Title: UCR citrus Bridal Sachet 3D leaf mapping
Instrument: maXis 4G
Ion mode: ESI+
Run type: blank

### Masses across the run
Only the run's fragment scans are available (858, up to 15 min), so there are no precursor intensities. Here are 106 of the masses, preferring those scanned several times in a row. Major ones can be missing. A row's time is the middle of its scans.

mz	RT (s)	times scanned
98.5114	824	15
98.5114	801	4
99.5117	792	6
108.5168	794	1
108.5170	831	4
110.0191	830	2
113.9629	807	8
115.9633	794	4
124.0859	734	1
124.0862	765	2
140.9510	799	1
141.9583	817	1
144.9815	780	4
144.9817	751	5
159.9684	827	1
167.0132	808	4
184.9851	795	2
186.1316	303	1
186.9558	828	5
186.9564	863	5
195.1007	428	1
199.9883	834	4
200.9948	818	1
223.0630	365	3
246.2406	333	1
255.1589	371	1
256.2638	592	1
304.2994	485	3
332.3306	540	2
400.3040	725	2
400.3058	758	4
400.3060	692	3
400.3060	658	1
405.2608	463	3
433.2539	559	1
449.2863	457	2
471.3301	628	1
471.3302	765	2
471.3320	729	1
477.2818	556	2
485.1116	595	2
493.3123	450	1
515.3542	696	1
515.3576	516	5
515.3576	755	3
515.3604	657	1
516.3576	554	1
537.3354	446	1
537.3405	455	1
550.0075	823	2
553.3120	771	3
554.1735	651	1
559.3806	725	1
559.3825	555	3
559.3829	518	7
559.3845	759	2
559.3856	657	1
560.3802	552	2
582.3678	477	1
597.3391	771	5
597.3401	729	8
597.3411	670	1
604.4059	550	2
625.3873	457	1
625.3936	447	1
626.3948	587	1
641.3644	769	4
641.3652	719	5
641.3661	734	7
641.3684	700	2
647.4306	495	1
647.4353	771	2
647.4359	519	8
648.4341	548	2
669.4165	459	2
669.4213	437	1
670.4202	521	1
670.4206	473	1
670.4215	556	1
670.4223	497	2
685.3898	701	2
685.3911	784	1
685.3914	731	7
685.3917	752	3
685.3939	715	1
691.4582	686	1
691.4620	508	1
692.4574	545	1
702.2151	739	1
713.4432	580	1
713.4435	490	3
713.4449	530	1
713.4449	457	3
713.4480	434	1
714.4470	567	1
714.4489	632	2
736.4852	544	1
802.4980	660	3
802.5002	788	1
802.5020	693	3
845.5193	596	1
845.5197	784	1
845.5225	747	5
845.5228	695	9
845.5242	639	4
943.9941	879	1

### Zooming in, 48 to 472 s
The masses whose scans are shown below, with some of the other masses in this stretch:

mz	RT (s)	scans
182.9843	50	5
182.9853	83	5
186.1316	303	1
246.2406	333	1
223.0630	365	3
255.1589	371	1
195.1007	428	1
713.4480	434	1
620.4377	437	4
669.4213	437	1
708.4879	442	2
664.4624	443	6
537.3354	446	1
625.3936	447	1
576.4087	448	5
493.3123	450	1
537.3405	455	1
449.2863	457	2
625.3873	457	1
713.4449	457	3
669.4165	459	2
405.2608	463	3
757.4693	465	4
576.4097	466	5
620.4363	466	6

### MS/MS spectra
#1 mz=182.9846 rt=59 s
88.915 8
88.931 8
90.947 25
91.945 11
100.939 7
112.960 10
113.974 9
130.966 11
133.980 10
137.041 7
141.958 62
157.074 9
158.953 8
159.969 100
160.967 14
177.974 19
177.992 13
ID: Reads as inorganic or metal-containing ion. Confidence 0.80.

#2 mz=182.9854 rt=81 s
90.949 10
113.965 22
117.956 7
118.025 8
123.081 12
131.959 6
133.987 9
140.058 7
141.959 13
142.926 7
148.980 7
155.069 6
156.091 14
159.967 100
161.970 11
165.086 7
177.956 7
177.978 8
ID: Reads as inorganic or metal-containing ion. This scan alone may not settle the call. Confidence 0.78.

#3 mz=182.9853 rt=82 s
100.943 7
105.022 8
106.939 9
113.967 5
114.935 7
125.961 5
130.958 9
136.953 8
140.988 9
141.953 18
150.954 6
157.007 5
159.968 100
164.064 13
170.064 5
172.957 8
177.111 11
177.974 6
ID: Reads as inorganic or metal-containing ion. This scan alone may not settle the call. Confidence 0.78.

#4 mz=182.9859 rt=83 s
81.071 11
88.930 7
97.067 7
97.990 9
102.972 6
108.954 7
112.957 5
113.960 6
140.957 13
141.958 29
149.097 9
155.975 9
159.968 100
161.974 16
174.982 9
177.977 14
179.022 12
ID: Reads as inorganic or metal-containing ion. This scan alone may not settle the call. Confidence 0.78.

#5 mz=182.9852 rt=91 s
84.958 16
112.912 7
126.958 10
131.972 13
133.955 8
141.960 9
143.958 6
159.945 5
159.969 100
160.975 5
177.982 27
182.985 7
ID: Reads as inorganic or metal-containing ion. Confidence 0.80.

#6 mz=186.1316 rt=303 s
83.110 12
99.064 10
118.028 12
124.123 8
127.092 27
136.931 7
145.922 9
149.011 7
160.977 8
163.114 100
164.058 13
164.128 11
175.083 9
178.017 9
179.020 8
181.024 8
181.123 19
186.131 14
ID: Formula: undetermined. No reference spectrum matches.

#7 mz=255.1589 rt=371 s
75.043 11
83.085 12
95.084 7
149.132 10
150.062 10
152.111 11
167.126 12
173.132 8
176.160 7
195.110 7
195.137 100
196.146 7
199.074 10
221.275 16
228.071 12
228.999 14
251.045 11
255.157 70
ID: Mass differences fit C2H4O2 to 195.137. Fragments with one fitting formula: 83.085 C6H11+, 75.043 C3H7O2+. Ranked ion formulas (unconfirmed): C14H23O4+, score 0.17. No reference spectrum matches.

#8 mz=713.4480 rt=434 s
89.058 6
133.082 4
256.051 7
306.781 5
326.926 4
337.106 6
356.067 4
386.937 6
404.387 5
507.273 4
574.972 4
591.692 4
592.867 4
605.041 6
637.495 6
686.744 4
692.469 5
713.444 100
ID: Tentative composition C36H66NaO12+. This ion alone may not settle the call.

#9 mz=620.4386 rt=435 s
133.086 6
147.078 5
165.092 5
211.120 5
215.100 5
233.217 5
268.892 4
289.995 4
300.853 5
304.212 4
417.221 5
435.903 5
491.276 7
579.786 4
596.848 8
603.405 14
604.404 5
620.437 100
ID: Tentative composition C32H62NO10+. This scan alone may not settle the call.

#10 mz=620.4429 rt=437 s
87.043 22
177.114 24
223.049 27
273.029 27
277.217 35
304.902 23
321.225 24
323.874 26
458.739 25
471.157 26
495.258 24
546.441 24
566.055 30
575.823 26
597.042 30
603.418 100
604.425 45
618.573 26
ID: Composition C32H62NO10+; not identified further. This scan alone may not settle the call.

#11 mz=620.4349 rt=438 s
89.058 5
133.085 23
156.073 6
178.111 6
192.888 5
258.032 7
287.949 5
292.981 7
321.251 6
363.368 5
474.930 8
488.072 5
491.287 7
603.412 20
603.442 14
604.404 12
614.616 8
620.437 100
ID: Composition C32H62NO10+; not identified further. This scan alone may not settle the call.

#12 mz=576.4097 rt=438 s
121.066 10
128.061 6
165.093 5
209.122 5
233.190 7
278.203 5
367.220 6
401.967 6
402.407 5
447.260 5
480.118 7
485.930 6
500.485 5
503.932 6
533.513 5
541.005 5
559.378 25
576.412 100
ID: Tentative composition C30H58NO9+. This scan alone may not settle the call.

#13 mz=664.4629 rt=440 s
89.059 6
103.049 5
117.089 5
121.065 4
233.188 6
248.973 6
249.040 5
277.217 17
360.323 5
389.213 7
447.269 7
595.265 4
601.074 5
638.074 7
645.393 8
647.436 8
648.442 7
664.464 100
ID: Composition C34H66NO11+; not identified further. This scan alone may not settle the call.

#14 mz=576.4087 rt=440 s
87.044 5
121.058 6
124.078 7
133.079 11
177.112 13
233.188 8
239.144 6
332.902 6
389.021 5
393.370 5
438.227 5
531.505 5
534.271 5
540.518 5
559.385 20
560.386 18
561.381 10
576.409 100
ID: Composition C30H58NO9+; not identified further. This scan alone may not settle the call.

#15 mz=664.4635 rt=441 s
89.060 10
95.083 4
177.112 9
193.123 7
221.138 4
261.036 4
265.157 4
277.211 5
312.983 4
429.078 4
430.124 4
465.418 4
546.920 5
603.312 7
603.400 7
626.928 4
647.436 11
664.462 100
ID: Tentative composition C34H66NO11+. This scan alone may not settle the call. Confidence 0.71.
Peak assignments:
- m/z 89.060 C4H9O2+
- m/z 193.123 C12H17O2+
- m/z 221.138 C10H21O5+
- m/z 261.036 C13H9O6+
- m/z 265.157 C19H21O+
- m/z 647.436 C34H63O11+ (NH3 lost)
- m/z 664.462 C34H66NO11+ precursor

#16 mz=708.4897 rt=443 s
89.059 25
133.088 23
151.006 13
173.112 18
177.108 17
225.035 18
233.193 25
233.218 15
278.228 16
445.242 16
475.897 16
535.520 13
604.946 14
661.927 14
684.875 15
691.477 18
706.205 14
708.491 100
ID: Tentative composition C36H70NO12+. This scan alone may not settle the call. Much of the strong signal is not assigned to this ion.

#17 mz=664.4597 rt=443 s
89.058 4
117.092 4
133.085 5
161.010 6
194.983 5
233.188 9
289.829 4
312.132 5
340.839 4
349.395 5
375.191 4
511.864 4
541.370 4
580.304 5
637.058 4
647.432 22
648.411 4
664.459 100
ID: Tentative composition C34H66NO11+. This scan alone may not settle the call.

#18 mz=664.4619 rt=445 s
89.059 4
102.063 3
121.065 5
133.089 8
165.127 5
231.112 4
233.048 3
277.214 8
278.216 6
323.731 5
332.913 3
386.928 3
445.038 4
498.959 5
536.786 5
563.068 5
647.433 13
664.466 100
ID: Tentative composition C34H66NO11+.

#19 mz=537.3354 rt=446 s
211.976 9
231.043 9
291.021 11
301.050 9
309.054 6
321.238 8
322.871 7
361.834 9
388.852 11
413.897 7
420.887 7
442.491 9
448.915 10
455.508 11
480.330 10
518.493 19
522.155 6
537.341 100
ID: Composition C28H50NaO8+; not identified further. This ion alone may not settle the call.

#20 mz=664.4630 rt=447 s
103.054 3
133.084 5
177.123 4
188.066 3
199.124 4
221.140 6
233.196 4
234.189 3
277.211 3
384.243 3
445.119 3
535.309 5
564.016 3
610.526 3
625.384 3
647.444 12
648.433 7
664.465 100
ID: Tentative composition C34H66NO11+. This scan alone may not settle the call.

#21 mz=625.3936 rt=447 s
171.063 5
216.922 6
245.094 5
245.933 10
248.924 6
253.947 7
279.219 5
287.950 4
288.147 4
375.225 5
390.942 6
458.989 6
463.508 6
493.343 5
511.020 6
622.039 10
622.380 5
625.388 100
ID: Tentative composition C32H58NaO10+. This ion alone may not settle the call.

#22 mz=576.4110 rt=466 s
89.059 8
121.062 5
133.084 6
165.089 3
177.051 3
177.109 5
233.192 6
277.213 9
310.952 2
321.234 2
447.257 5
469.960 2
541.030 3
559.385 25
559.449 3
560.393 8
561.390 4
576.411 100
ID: [M+NH4]+ of C30H54O9, probably Anapoe-X-114, CC(C)(C)CC(C)(C)c1ccc(OCCOCCOCCOCCOCCOCCOCCOCCO)cc1. This scan alone may not settle the call. Confidence 0.70.
Candidates for C30H54O9 [M+NH4]+, with the chance of each:
- Anapoe-X-114, CC(C)(C)CC(C)(C)c1ccc(OCCOCCOCCOCCOCCOCCOCCOCCO)cc1: 0.70
- CCCCCCCCc1ccc(OCCOCCOCCOCCOCCOCCOCCOCCO)cc1: 0.03
- not listed: 0.27
Peak assignments:
- m/z 89.059 C4H9O2+
- m/z 133.084 C6H13O3+
- m/z 277.213 C18H29O2+
- m/z 447.257 C22H39O9+ (C8H19N lost)
- m/z 559.385 C30H55O9+ (NH3 lost)
- m/z 576.411 C30H58NO9+ precursor

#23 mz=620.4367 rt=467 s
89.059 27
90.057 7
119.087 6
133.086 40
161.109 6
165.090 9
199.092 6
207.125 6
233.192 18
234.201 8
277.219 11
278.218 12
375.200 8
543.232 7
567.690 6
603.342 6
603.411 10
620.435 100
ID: Tentative composition C32H62NO10+.

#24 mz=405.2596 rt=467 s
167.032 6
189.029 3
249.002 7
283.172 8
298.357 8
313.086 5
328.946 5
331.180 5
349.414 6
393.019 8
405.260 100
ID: Tentative composition C22H38NaO5+. This ion alone may not settle the call.

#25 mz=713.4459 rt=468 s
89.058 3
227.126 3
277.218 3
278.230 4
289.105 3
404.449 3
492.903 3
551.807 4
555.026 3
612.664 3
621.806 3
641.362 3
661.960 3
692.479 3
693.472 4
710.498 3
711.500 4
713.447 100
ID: Tentative composition C36H66NaO12+. This ion alone may not settle the call.

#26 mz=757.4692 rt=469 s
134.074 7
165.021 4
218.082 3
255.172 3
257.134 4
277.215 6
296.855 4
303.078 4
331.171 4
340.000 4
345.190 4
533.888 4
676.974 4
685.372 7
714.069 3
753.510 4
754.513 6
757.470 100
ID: Tentative composition C38H70NaO13+. This ion alone may not settle the call.

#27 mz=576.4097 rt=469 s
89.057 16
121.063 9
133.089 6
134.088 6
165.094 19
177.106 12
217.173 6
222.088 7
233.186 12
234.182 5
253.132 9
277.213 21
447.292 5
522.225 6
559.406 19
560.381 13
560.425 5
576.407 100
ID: Tentative composition C30H58NO9+.

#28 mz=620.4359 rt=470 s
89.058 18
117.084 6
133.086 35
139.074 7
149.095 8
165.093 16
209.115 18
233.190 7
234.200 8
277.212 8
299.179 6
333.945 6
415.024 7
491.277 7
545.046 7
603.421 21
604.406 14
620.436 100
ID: Tentative composition C32H62NO10+.

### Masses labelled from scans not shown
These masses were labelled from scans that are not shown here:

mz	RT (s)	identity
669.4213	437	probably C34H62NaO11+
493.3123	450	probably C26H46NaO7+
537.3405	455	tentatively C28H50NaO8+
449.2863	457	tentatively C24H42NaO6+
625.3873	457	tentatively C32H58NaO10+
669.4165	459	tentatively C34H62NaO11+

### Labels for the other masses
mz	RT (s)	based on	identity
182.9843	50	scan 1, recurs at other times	probably an inorganic or metal-containing ion (perhaps background, or a peak's tail)
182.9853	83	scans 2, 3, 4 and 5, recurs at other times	probably an inorganic or metal-containing ion (perhaps background, or a peak's tail)
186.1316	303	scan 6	not assigned
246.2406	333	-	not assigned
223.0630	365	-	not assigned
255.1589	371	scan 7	not assigned
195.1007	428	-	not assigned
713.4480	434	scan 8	tentatively C36H66NaO12+
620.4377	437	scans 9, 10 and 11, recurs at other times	tentatively C32H62NO10+ (perhaps background, or a peak's tail)
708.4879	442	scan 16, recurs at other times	tentatively C36H70NO12+ (the spectrum may be mixed) (perhaps background, or a peak's tail)
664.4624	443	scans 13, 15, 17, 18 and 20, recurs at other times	probably C34H66NO11+ (perhaps background, or a peak's tail)
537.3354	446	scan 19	probably C28H50NaO8+
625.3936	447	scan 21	tentatively C32H58NaO10+
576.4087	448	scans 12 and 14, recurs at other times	tentatively C30H58NO9+ (perhaps background, or a peak's tail)
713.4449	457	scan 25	tentatively C36H66NaO12+
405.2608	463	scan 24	tentatively C22H38NaO5+
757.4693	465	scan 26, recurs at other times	tentatively C38H70NaO13+ (perhaps background, or a peak's tail)
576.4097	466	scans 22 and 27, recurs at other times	likely Anapoe-X-114, C30H54O9 [M+NH4]+, usually a lab contaminant (perhaps background, or a peak's tail)
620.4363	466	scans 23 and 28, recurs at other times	tentatively C32H62NO10+ (perhaps background, or a peak's tail)